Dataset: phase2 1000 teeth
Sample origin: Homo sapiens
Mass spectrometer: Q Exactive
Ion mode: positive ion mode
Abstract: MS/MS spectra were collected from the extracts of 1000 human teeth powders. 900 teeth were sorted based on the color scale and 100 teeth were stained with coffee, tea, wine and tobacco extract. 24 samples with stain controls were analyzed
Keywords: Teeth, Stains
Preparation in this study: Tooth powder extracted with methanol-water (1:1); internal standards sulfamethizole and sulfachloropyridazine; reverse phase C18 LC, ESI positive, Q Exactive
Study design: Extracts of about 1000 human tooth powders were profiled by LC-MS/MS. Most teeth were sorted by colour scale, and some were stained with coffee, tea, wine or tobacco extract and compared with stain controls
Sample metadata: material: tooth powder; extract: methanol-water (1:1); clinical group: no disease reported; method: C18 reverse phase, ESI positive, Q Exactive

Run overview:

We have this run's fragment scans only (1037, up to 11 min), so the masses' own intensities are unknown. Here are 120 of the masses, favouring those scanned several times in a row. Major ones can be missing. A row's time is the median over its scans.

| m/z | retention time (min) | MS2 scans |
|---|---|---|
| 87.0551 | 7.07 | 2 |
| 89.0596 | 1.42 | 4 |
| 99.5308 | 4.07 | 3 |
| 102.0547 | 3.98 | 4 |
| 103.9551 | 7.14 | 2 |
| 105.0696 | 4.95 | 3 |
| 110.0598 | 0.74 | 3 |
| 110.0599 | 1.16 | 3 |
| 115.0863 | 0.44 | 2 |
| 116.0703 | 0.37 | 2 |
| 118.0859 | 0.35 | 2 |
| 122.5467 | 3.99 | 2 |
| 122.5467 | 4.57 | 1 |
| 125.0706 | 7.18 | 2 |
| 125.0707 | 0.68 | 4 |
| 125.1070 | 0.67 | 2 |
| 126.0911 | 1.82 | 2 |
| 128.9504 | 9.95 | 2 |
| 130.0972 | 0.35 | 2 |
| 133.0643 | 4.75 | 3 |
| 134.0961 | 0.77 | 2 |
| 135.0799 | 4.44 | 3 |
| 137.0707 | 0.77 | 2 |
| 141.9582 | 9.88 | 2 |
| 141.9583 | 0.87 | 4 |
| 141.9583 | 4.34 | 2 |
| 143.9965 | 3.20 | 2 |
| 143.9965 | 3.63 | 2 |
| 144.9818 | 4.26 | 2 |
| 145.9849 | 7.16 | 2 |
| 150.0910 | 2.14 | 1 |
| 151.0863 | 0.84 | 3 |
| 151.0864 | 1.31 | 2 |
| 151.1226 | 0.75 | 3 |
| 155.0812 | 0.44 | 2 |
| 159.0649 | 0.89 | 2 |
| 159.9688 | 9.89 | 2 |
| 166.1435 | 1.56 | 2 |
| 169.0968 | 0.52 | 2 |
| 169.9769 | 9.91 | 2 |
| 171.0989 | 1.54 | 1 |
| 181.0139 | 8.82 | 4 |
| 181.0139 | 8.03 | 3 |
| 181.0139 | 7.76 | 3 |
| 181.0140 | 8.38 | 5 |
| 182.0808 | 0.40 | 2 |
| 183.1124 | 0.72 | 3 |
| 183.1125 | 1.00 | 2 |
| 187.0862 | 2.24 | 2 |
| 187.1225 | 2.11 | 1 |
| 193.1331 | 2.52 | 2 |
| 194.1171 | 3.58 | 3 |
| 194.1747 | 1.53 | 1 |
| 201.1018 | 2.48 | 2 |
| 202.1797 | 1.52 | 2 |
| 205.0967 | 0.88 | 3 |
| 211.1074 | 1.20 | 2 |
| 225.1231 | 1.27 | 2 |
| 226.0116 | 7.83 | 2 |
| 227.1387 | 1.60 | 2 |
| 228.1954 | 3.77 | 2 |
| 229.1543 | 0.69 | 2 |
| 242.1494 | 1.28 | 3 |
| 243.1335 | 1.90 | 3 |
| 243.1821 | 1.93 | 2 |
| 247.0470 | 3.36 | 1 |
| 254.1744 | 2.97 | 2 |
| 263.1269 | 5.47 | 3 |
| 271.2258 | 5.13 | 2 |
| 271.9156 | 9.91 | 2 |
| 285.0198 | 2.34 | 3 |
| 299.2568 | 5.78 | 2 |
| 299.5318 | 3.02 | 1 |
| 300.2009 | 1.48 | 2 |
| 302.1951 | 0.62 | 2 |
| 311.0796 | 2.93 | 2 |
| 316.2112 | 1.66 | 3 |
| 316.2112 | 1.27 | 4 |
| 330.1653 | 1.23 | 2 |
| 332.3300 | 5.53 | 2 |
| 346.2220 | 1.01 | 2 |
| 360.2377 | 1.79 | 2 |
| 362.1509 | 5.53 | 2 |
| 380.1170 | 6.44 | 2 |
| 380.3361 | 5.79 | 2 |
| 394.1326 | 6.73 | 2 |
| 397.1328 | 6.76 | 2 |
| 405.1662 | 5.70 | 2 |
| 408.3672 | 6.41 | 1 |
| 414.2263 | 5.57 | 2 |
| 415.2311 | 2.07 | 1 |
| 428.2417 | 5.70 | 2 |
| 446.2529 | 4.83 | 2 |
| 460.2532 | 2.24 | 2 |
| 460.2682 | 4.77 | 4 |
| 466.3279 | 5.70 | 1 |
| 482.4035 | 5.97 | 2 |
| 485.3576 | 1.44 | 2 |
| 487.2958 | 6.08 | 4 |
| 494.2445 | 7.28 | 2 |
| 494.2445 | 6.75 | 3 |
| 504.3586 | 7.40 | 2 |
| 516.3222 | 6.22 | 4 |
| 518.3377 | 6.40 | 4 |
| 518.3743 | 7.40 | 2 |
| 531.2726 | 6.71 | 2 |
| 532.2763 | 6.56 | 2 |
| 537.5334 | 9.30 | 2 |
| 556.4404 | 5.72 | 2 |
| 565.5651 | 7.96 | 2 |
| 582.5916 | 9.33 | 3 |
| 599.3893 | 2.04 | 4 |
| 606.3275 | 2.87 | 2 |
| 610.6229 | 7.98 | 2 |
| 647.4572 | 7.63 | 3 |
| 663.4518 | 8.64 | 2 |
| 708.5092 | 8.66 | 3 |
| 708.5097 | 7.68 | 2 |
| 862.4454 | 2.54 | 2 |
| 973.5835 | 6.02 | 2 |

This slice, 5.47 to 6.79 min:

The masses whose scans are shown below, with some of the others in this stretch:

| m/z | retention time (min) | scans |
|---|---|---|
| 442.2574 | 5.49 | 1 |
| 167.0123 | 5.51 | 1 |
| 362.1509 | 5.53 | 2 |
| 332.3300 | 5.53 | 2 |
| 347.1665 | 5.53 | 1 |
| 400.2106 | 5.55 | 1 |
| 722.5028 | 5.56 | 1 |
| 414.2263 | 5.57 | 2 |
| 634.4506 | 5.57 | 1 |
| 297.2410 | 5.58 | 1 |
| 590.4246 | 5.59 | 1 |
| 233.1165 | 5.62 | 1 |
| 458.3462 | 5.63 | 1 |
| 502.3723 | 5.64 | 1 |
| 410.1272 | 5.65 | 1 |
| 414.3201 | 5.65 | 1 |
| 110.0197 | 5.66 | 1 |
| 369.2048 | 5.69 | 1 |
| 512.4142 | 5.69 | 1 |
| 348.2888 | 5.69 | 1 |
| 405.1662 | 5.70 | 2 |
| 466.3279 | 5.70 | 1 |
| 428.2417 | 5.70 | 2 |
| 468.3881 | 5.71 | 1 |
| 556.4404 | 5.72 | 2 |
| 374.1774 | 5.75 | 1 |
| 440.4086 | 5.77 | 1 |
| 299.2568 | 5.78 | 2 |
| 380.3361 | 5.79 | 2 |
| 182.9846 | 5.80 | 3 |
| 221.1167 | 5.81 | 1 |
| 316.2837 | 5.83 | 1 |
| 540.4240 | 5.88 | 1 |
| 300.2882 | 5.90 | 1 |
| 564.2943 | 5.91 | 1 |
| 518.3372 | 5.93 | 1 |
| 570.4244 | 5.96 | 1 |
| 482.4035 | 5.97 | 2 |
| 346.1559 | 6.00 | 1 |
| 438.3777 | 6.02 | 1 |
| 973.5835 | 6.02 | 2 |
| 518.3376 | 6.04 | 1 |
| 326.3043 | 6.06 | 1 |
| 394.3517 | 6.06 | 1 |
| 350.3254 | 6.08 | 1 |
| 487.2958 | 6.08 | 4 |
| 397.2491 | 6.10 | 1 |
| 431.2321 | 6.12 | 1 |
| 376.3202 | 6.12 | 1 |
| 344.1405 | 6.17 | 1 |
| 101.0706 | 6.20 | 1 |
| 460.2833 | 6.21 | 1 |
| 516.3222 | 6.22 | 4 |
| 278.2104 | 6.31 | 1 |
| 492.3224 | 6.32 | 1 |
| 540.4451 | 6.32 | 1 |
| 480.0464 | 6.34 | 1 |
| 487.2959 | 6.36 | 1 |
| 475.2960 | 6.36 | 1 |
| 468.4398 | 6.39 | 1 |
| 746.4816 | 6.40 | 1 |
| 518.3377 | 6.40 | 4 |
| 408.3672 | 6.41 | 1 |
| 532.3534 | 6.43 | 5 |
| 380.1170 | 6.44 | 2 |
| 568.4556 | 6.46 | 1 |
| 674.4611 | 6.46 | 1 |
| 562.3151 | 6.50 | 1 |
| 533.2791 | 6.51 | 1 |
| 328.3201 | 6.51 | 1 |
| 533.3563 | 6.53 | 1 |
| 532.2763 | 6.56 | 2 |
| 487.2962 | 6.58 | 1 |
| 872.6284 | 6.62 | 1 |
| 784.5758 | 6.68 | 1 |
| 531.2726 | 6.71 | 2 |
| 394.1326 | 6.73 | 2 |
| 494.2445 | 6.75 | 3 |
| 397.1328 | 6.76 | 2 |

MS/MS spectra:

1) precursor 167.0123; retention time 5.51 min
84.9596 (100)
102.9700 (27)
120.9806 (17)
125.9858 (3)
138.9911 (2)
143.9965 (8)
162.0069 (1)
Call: Likely inorganic or metal-containing ion. Estimated probability 0.80.

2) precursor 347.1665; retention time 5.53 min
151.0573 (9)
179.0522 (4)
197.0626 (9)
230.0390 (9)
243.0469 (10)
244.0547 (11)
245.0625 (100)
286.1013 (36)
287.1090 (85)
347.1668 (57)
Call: Tentative formulas, best first: C20H27O3S+ 0.31.

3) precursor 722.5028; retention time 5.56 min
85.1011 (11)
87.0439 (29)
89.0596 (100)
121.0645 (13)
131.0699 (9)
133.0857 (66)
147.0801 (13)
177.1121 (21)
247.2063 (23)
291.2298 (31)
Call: [M+NH4]+ of C37H68O12; a weak lead is CCCCCCCCCc1ccc(OCCOCCOCCOCCOCCOCCOCCOCCOCCOCCOCCO)cc1 or something close to it. Estimated probability 0.52. Class: Phenol ethers.
Possible structures for C37H68O12 [M+NH4]+ (probability): CCCCCCCCCc1ccc(OCCOCCOCCOCCOCCOCCOCCOCCOCCOCCOCCO)cc1, p=0.37; CCCCCCC(C)(C)c1ccc(OCCOCCOCCOCCOCCOCCOCCOCCOCCOCCOCCO)cc1, p=0.11; CCC(C)CCC(CC)c1ccc(OCCOCCOCCOCCOCCOCCOCCOCCOCCOCCOCCO)cc1, p=0.06; something else, p=0.46
Peak formulas, by exact mass: m/z 85.1011 C6H13+; m/z 87.0439 C4H7O2+; m/z 89.0596 C4H9O2+; m/z 121.0645 C8H9O+; m/z 131.0699 C6H11O3+; m/z 133.0857 C6H13O3+; m/z 147.0801 C10H11O+; m/z 177.1121 C8H17O4+; m/z 247.2063 C17H27O+

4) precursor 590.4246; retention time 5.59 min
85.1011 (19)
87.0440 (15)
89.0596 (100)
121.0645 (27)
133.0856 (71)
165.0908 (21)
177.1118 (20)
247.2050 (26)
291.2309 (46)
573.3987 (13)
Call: [M+NH4]+ of C31H56O9; a weak lead is CCCCCCCCCc1ccc(OCCOCCOCCOCCOCCOCCOCCOCCO)cc1 or something close to it. Estimated probability 0.52. Class: Phenol ethers.
Possible structures for C31H56O9 [M+NH4]+ (probability): CCCCCCCCCc1ccc(OCCOCCOCCOCCOCCOCCOCCOCCO)cc1, p=0.30; CCCCCCC(C)(C)c1ccc(OCCOCCOCCOCCOCCOCCOCCOCCO)cc1, p=0.20; something else, p=0.50
Peak formulas, by exact mass: m/z 85.1011 C6H13+; m/z 87.0440 C4H7O2+; m/z 121.0645 C8H9O+; m/z 165.0908 C10H13O2+; m/z 247.2050 C17H27O+; m/z 291.2309 C19H31O2+; m/z 573.3987 C31H57O9+ (loss of NH3)

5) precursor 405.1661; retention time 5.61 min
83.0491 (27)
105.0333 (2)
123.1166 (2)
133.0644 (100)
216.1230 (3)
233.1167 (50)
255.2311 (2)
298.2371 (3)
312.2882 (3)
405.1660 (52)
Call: Ion formula probably C23H26NaO5+. This scan alone may not settle the call. Estimated probability 0.72.
Possible structures for C23H26O5 [M+Na]+ (probability): COc1ccc(C2CC(=O)c3c(OC)cc(OC)c(CC=C(C)C)c3O2)cc1, p=0.13; something else, p=0.87
Peak formulas, by exact mass: m/z 83.0491 C5H7O+; m/z 133.0644 C9H9O+; m/z 233.1167 C14H17O3+; m/z 405.1660 precursor

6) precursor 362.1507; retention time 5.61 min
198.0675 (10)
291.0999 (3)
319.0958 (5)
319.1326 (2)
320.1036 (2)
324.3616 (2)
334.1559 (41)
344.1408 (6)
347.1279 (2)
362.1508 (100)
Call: Ion C20H25ClNO3+, likely [M+H]+ of C20H24ClNO3; structure open. This scan alone may not settle the call. Estimated probability 0.70.
Possible structures for C20H24ClNO3 [M+H]+ (probability): CCc1cc(N2C(=O)C(=O)C(C(C)=O)C2C2CCCCC2)ccc1Cl, p=0.11; something else, p=0.89
Peak formulas, by exact mass: m/z 198.0675 C10H13ClNO+; m/z 319.0958 C17H18ClNO3+•; m/z 320.1036 C17H19ClNO3+ (loss of C3H6); m/z 334.1559 C19H25ClNO2+ (loss of CO); m/z 344.1408 C20H23ClNO2+ (loss of H2O); m/z 362.1508 precursor

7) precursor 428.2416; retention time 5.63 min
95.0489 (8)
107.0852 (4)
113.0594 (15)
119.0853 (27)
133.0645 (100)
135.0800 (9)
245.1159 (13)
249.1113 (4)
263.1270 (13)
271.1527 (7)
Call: Ion C25H34NO5+, likely [M+NH4]+ of C25H30O5; structure open. Estimated probability 0.72.
Peak formulas, by exact mass: m/z 95.0489 C6H7O+; m/z 113.0594 C6H9O2+; m/z 119.0853 C9H11+; m/z 133.0645 C9H9O+; m/z 135.0800 C9H11O+; m/z 245.1159 C15H17O3+; m/z 249.1113 C14H17O4+; m/z 263.1270 C15H19O4+; m/z 271.1527 C14H23O5+

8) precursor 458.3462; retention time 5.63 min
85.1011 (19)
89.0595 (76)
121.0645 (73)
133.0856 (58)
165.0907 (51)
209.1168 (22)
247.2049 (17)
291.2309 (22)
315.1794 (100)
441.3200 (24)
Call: Ion C25H48NO6+, likely [M+NH4]+ of C25H44O6; structure open. Estimated probability 1.00. Class: Benzene and substituted derivatives.
Possible structures for C25H44O6 [M+NH4]+ (probability): CCCCCCC(C)(C)c1ccc(OCCOCCOCCOCCOCCO)cc1, p=0.28; CCCCCCCCCc1ccc(OCCOCCOCCOCCOCCO)cc1, p=0.14; something else, p=0.58
Peak formulas, by exact mass: m/z 85.1011 C6H13+; m/z 121.0645 C8H9O+; m/z 165.0907 C10H13O2+; m/z 209.1168 C12H17O3+; m/z 247.2049 C17H27O+; m/z 315.1794 C16H27O6+; m/z 441.3200 C25H45O6+ (loss of NH3)

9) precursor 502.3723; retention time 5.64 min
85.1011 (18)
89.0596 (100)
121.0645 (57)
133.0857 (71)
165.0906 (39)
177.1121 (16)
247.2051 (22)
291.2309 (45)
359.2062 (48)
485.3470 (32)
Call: Ion C27H52NO7+, likely [M+NH4]+ of C27H48O7; structure open. Estimated probability 1.00. Class: Benzene and substituted derivatives.
Possible structures for C27H48O7 [M+NH4]+ (probability): CCCCCCC(C)(C)c1ccc(OCCOCCOCCOCCOCCOCCO)cc1, p=0.21; CCCCCCCCCc1ccc(OCCOCCOCCOCCOCCOCCO)cc1, p=0.14; something else, p=0.65
Peak formulas, by exact mass: m/z 85.1011 C6H13+; m/z 121.0645 C8H9O+; m/z 165.0906 C10H13O2+; m/z 247.2051 C17H27O+; m/z 359.2062 C18H31O7+; m/z 485.3470 C27H49O7+ (loss of NH3)

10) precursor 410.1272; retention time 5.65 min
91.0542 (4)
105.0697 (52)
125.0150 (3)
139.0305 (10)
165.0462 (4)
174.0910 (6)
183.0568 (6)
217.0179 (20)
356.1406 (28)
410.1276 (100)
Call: Ion C21H26Cl2NO3+, likely [M+H]+ of C21H25Cl2NO3; structure open. Estimated probability 0.84.
Peak formulas, by exact mass: m/z 91.0542 C7H7+; m/z 105.0697 C8H9+; m/z 125.0150 C7H6Cl+; m/z 139.0305 C8H8Cl+; m/z 165.0462 C10H10Cl+; m/z 174.0910 C11H12NO+; m/z 183.0568 C10H12ClO+; m/z 217.0179 C10H11Cl2O+; m/z 356.1406 C21H23ClNO2+; m/z 410.1276 precursor

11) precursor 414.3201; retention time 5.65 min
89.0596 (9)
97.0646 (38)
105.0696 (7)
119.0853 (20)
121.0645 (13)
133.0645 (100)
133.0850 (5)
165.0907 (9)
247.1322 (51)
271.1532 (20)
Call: Ion C23H44NO5+, likely [M+NH4]+ of C23H40O5; structure open. Estimated probability 0.99. Class: Phenol ethers.
Possible structures for C23H40O5 [M+NH4]+ (probability): nonoxynol 4, CCCCCCCCCc1ccc(OCCOCCOCCOCCO)cc1, p=0.28; CCCCCCC(C)(C)c1ccc(OCCOCCOCCOCCO)cc1, p=0.24; something else, p=0.48
Peak formulas, by exact mass: m/z 97.0646 C6H9O+; m/z 105.0696 C8H9+; m/z 119.0853 C9H11+; m/z 121.0645 C8H9O+; m/z 133.0645 C9H9O+; m/z 165.0907 C10H13O2+; m/z 271.1532 C14H23O5+

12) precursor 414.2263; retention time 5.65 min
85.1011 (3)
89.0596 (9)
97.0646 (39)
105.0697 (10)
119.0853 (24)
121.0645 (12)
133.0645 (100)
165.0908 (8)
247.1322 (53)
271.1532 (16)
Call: Ion C24H32NO5+, likely [M+NH4]+ of C24H28O5; structure open. Estimated probability 0.72. Class: Benzene and substituted derivatives.
Peak formulas, by exact mass: m/z 97.0646 C6H9O+; m/z 105.0697 C8H9+; m/z 119.0853 C9H11+; m/z 121.0645 C8H9O+; m/z 133.0645 C9H9O+; m/z 165.0908 C10H13O2+; m/z 247.1322 C15H19O3+; m/z 271.1532 C14H23O5+

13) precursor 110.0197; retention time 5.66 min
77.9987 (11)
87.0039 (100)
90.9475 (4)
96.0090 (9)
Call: Likely inorganic or metal-containing ion. This scan alone may not settle the call. Estimated probability 0.90.

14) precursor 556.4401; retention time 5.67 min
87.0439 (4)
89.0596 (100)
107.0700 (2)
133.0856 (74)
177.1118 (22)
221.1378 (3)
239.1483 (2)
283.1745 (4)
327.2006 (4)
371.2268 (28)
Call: Likely Octaethylene glycol monododecyl ether, CCCCCCCCCCCCOCCOCCOCCOCCOCCOCCOCCOCCO or a close isomer (C28H58O9, [M+NH4]+). Estimated probability 0.75. Class: Organooxygen compounds.
Peak formulas, by exact mass: m/z 87.0439 C4H7O2+; m/z 89.0596 C4H9O2+; m/z 133.0856 C6H13O3+; m/z 177.1118 C8H17O4+; m/z 283.1745 C12H27O7+; m/z 371.2268 C16H35O9+

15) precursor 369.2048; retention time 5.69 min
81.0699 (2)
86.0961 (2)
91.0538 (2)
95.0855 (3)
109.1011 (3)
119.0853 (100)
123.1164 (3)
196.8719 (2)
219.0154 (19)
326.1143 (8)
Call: Ion formula probably C23H29O4+. This scan alone may not settle the call. Estimated probability 0.70.
Peak formulas, by exact mass: m/z 119.0853 C9H11+

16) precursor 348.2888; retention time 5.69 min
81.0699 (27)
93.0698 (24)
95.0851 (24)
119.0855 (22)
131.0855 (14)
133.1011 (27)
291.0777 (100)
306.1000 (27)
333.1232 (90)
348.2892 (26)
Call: Ion formula C22H38NO2+; adduct and structure open.

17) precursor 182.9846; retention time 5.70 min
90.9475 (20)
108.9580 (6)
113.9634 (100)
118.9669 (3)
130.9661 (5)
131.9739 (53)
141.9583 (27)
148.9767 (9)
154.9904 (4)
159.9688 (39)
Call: Likely inorganic or metal-containing ion. Estimated probability 0.80.

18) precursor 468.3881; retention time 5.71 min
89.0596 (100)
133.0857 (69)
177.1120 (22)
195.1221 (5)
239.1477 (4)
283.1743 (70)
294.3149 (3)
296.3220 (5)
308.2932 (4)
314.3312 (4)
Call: Ion C24H54NO7+, likely [M+NH4]+ of C24H50O7; structure open. Estimated probability 0.89. Class: Organooxygen compounds.
Possible structures for C24H50O7 [M+NH4]+ (probability): Hexaethylene glycol monododecyl ether, CCCCCCCCCCCCOCCOCCOCCOCCOCCOCCO, p=0.15; CCCCCCCCCCC(C)OCCOCCOCCOCCOCCOCCO (in silico), p=0.05; CCCCCCCC(CCCC)OCCOCCOCCOCCOCCOCCO, p=0.04; something else, p=0.76
Peak formulas, by exact mass: m/z 195.1221 C8H19O5+; m/z 239.1477 C10H23O6+; m/z 283.1743 C12H27O7+

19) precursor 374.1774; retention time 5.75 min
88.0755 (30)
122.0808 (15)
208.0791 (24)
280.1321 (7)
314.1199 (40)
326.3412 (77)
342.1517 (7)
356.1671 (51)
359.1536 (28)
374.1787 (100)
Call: Ion formula C21H28NO3S+; adduct and structure open. This scan alone may not settle the call. Estimated probability 0.96.
Peak formulas, by exact mass: m/z 88.0755 C4H10NO+; m/z 122.0808 C4H12NO3+; m/z 208.0791 C11H14NOS+; m/z 280.1321 C18H18NO2+; m/z 314.1199 C18H20NO2S+ (loss of C3H8O); m/z 342.1517 C20H24NO2S+ (loss of CH4O); m/z 356.1671 C21H26NO2S+ (loss of H2O); m/z 359.1536 C20H25NO3S+•; m/z 374.1787 precursor

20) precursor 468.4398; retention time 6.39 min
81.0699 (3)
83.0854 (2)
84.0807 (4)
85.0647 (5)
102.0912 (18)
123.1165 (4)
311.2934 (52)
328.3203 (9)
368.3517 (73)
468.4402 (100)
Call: Likely CCCCCCCCCCCCCCCCCC(=O)OCCN1C(C)(C)CC(O)CC1(C)C or a close isomer (C29H57NO3, [M+H]+). Estimated probability 0.71. Class: Fatty Acyls.
Peak formulas, by exact mass: m/z 84.0807 C5H10N+; m/z 85.0647 C5H9O+; m/z 102.0912 C5H12NO+; m/z 123.1165 C9H15+; m/z 311.2934 C20H39O2+; m/z 328.3203 C20H42NO2+; m/z 368.3517 C23H46NO2+; m/z 468.4402 precursor

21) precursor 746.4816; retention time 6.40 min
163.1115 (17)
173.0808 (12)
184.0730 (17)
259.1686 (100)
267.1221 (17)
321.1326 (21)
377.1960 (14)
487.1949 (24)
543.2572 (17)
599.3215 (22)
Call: Ion C42H68NO10+, likely [M+NH4]+ of C42H64O10; structure open. Estimated probability 0.88. Class: Benzene and substituted derivatives.
Possible structures for C42H64O10 [M+NH4]+ (probability): CC(C)(C)c1cc(CCC(=O)OCC(CO)(COC(=O)CCO)COC(=O)CCc2cc(C(C)(C)C)c(O)c(C(C)(C)C)c2)cc(C(C)(C)C)c1O (in silico), p=0.06; CC(C)(C)c1cc(CCC(=O)OCC(CO)(COCCC(=O)O)COC(=O)CCc2cc(C(C)(C)C)c(O)c(C(C)(C)C)c2)cc(C(C)(C)C)c1O (in silico), p=0.06; something else, p=0.88
Peak formulas, by exact mass: m/z 163.1115 C11H15O+; m/z 173.0808 C8H13O4+; m/z 259.1686 C17H23O2+; m/z 267.1221 C14H19O5+; m/z 321.1326 C17H21O6+; m/z 377.1960 C21H29O6+

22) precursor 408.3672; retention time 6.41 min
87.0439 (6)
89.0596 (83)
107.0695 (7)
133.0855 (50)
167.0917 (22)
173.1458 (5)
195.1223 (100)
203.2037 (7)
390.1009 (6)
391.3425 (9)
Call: [M+NH4]+ of C22H46O5; a weak lead is 2-[2-[2-(2-tetradecoxyethoxy)ethoxy]ethoxy]ethanol, CCCCCCCCCCCCCCOCCOCCOCCOCCO or something close to it. Estimated probability 0.62. Class: Organooxygen compounds.
Peak formulas, by exact mass: m/z 87.0439 C4H7O2+; m/z 107.0695 C4H11O3+; m/z 167.0917 C6H15O5+; m/z 195.1223 C8H19O5+; m/z 391.3425 C22H47O5+ (loss of NH3)

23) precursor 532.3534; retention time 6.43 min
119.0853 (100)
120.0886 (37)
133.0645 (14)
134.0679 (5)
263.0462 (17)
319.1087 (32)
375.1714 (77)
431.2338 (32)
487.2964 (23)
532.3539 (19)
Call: Precursor loses C2H7N to 487.2964. By mass alone: 119.0853 C9H11+.

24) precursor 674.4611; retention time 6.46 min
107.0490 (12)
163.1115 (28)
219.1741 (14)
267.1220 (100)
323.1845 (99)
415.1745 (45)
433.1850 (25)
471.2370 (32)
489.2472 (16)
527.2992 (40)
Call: [M+NH4]+ of C39H60O8, probably CC(C)(C)c1cc(CCC(=O)OCC(CO)(CO)COC(=O)CCc2cc(C(C)(C)C)c(O)c(C(C)(C)C)c2)cc(C(C)(C)C)c1O. Estimated probability 0.77. Class: Benzene and substituted derivatives.
Possible structures for C39H60O8 [M+NH4]+ (probability): CC(C)(C)c1cc(CCC(=O)OCC(CO)(CO)COC(=O)CCc2cc(C(C)(C)C)c(O)c(C(C)(C)C)c2)cc(C(C)(C)C)c1O, p=0.77; something else, p=0.23
Peak formulas, by exact mass: m/z 107.0490 C7H7O+ hydroxybenzyl; m/z 163.1115 C11H15O+; m/z 219.1741 C15H23O+; m/z 267.1220 C14H19O5+; m/z 323.1845 C18H27O5+; m/z 433.1850 C23H29O8+; m/z 489.2472 C27H37O8+

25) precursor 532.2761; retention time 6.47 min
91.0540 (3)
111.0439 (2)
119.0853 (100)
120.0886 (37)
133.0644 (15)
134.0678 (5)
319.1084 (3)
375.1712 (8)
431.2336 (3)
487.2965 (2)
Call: Tentative formulas, best first: C29H39N3NaO5+ 0.10. By mass alone: 119.0853 C9H11+.

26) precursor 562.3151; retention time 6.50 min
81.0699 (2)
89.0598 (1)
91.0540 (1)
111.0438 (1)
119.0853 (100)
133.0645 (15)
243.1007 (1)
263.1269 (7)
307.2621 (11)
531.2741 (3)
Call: Tentative formulas, best first: C34H44NO6+ 0.75. Assuming C34H44NO6+: assigned ions: 307.2621 C20H35O2+, 263.1269 C15H19O4+, 133.0645 C9H9O+, 119.0853 C9H11+.

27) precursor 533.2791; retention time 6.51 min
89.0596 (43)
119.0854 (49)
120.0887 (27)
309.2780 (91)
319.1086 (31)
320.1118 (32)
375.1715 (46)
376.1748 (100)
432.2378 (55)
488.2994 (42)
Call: By mass alone: 119.0854 C9H11+, 89.0596 C4H9O2+. Possible markers: 89.0596 (polyethylene glycol unit).

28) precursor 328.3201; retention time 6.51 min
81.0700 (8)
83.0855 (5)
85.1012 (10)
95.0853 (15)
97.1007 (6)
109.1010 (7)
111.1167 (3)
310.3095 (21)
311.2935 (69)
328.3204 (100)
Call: Likely NAE 18:0, CCCCCCCCCCCCCCCCCC(=O)NCCO or a close isomer (C20H41NO2, [M+H]+). Estimated probability 0.82. Class: Organonitrogen compounds.
Peak formulas, by exact mass: m/z 81.0700 C6H9+; m/z 83.0855 C6H11+; m/z 85.1012 C6H13+; m/z 95.0853 C7H11+; m/z 97.1007 C7H13+; m/z 109.1010 C8H13+; m/z 111.1167 C8H15+; m/z 310.3095 C20H40NO+ (loss of H2O); m/z 311.2935 C20H39O2+ (loss of NH3); m/z 328.3204 precursor

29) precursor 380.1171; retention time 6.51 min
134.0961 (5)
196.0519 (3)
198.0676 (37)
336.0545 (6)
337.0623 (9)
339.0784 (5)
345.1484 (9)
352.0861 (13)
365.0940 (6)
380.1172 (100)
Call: Tentative formulas, best first: C20H24Cl2NO2+ 0.60. Top candidate: [M+H]+ of C20H23Cl2NO2. Assuming C20H24Cl2NO2+: fragment formulas: 352.0861 C18H20Cl2NO2+, 336.0545 C17H16Cl2NO2+, 198.0676 C10H13ClNO+, 196.0519 C10H11ClNO+, 134.0961 C9H12N+. Precursor loses C2H4 to 352.0861.

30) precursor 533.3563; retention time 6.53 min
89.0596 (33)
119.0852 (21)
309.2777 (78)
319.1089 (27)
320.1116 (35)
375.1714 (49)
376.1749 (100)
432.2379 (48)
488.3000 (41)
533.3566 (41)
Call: Precursor loses C2H7N to 488.3000. By mass alone: 119.0852 C9H11+, 89.0596 C4H9O2+. Possible markers: 89.0596 (polyethylene glycol unit).

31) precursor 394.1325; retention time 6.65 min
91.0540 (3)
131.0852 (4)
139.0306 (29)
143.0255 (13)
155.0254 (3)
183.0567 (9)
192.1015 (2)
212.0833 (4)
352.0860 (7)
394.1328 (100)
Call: Tentative formulas, best first: C21H26Cl2NO2+ 0.46. Precursor loses C3H6 to 352.0860. By mass alone: 131.0852 C10H11+, 91.0540 C7H7+.

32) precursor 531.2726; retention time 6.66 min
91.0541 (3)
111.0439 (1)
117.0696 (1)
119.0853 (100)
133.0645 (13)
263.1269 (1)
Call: Tentative formulas, best first: C33H39O6+ 0.78. Top candidate: [M+H]+ of C33H38O6. Assuming C33H39O6+: fragment formulas: 133.0645 C9H9O+, 119.0853 C9H11+.

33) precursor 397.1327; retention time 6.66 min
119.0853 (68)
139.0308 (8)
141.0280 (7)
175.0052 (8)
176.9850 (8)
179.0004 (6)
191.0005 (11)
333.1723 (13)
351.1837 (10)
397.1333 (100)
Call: By mass alone: 119.0853 C9H11+.

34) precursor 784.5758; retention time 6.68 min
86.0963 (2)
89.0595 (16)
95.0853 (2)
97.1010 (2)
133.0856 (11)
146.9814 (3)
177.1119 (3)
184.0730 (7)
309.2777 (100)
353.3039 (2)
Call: Ion C40H82NO13+, likely [M+NH4]+ of C40H78O13; structure open. This scan alone may not settle the call. Estimated probability 0.77.
Possible structures for C40H78O13 [M+NH4]+ (probability): CCCCCCCCC=CCCCCCCCC(=O)OCCOCCOCCOCCOCCOCCOCCOCCOCCOCCOCCO (in silico), p=0.14; something else, p=0.86
Peak formulas, by exact mass: m/z 89.0595 C4H9O2+; m/z 133.0856 C6H13O3+; m/z 309.2777 C20H37O2+

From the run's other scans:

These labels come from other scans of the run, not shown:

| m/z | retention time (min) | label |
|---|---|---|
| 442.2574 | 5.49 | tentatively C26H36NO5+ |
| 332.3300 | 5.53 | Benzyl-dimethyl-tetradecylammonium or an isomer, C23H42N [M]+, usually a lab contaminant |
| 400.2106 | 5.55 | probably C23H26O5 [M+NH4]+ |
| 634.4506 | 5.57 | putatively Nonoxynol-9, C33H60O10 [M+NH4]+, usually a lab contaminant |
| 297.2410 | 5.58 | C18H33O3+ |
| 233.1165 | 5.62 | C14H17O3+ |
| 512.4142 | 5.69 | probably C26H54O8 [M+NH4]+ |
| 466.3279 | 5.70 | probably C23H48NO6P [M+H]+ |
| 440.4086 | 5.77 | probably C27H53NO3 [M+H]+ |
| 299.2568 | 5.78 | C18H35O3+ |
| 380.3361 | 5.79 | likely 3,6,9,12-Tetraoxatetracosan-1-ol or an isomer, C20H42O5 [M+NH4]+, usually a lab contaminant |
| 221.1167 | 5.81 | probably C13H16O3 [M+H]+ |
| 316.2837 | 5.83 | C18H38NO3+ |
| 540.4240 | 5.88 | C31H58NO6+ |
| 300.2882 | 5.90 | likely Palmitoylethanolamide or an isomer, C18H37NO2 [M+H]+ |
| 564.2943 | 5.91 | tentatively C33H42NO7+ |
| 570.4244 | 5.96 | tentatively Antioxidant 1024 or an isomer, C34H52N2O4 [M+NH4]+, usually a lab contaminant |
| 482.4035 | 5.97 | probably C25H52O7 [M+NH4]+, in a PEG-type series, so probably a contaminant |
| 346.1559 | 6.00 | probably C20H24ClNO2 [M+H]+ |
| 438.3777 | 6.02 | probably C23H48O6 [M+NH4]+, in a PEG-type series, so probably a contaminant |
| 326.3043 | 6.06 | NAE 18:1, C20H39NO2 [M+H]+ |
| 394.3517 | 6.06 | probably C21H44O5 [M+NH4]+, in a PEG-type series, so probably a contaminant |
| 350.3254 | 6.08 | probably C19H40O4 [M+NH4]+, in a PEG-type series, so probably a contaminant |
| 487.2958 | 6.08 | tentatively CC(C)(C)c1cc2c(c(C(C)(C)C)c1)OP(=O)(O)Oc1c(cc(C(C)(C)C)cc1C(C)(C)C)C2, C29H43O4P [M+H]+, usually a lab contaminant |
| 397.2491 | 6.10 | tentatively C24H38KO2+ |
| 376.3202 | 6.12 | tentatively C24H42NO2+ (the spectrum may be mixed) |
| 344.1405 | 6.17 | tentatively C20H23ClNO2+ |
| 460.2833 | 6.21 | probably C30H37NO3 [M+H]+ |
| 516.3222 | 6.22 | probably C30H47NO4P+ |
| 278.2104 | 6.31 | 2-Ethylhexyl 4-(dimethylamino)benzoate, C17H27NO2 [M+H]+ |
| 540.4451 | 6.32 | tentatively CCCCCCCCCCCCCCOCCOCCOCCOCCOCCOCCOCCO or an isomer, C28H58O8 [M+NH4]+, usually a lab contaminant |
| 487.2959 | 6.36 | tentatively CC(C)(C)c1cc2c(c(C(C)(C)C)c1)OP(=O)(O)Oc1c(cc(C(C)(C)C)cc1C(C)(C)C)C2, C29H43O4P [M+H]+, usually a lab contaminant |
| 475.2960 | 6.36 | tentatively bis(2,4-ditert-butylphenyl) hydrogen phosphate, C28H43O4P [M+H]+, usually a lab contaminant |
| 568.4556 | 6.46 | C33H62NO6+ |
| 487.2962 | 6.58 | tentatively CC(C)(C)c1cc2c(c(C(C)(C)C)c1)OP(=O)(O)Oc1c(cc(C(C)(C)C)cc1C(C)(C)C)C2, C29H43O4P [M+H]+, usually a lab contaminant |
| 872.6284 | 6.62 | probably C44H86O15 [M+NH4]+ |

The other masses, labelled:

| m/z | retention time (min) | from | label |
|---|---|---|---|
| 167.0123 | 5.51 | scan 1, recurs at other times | probably an inorganic or metal-containing ion (perhaps background, or a peak's tail) |
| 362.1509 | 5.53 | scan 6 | probably C20H24ClNO3 [M+H]+ |
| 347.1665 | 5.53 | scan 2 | unknown |
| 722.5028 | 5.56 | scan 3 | tentatively CCCCCCCCCc1ccc(OCCOCCOCCOCCOCCOCCOCCOCCOCCOCCOCCO)cc1 or an isomer, C37H68O12 [M+NH4]+, usually a lab contaminant |
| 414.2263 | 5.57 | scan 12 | probably C24H28O5 [M+NH4]+ |
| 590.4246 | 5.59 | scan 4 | tentatively CCCCCCCCCc1ccc(OCCOCCOCCOCCOCCOCCOCCOCCO)cc1 or an isomer, C31H56O9 [M+NH4]+, usually a lab contaminant |
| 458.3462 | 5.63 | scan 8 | probably C25H44O6 [M+NH4]+, in a PEG-type series, so probably a contaminant |
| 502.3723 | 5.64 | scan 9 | probably C27H48O7 [M+NH4]+, in a PEG-type series, so probably a contaminant |
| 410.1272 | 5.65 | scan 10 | probably C21H25Cl2NO3 [M+H]+ |
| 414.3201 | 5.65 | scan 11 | probably C23H40O5 [M+NH4]+, in a PEG-type series, so probably a contaminant |
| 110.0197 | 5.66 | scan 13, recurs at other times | probably an inorganic or metal-containing ion (perhaps background, or a peak's tail) |
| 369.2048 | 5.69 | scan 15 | tentatively C23H29O4+ |
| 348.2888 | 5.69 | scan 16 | probably C22H38NO2+ |
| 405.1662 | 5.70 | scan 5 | tentatively C23H26NaO5+ |
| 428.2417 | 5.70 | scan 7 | probably C25H30O5 [M+NH4]+ |
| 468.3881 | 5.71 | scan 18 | probably C24H50O7 [M+NH4]+ |
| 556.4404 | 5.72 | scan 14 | likely Octaethylene glycol monododecyl ether or an isomer, C28H58O9 [M+NH4]+, usually a lab contaminant |
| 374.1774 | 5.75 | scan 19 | probably C21H28NO3S+ |
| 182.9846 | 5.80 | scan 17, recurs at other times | probably an inorganic or metal-containing ion (perhaps background, or a peak's tail) |
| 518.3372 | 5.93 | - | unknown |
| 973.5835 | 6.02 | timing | probably [2M+H]+ of the molecule that gives 487.2958 (C29H43O4P), usually a lab contaminant |
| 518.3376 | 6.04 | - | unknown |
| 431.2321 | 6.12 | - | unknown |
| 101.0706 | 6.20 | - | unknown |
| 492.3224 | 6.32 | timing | probably [M+NH4]+ of the molecule that gives 475.2960 (C28H43O4P), usually a lab contaminant |
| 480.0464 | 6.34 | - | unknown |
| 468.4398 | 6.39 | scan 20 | likely CCCCCCCCCCCCCCCCCC(=O)OCCN1C(C)(C)CC(O)CC1(C)C or an isomer, C29H57NO3 [M+H]+, usually a lab contaminant |
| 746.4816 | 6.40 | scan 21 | probably C42H64O10 [M+NH4]+ |
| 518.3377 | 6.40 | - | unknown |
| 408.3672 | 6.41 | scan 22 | tentatively 2-[2-[2-(2-tetradecoxyethoxy)ethoxy]ethoxy]ethanol or an isomer, C22H46O5 [M+NH4]+, usually a lab contaminant |
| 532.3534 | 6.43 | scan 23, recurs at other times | unknown (perhaps background, or a peak's tail) |
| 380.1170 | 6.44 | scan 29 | unknown |
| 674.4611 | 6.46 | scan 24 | likely CC(C)(C)c1cc(CCC(=O)OCC(CO)(CO)COC(=O)CCc2cc(C(C)(C)C)c(O)c(C(C)(C)C)c2)cc(C(C)(C)C)c1O, C39H60O8 [M+NH4]+, usually a lab contaminant |
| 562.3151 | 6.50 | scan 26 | unknown |
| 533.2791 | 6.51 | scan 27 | unknown |
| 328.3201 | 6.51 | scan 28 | likely NAE 18:0 or an isomer, C20H41NO2 [M+H]+ |
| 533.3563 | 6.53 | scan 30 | unknown |
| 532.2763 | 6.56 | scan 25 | unknown |
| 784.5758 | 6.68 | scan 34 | probably C40H78O13 [M+NH4]+ |
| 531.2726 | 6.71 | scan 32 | unknown |
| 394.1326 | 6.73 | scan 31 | unknown |
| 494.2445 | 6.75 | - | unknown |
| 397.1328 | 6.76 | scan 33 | unknown |

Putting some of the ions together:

- At 6.08 min, 2 masses probably come from one molecule, tentatively CC(C)(C)c1cc2c(c(C(C)(C)C)c1)OP(=O)(O)Oc1c(cc(C(C)(C)C)cc1C(C)(C)C)C2 (C29H43O4P), usually a lab contaminant: 487.2958 [M+H]+ and 973.5835 [2M+H]+.
- At 6.36 min, 2 masses probably come from one molecule, tentatively bis(2,4-ditert-butylphenyl) hydrogen phosphate (C28H43O4P), usually a lab contaminant: 475.2960 [M+H]+ and 492.3224 [M+NH4]+.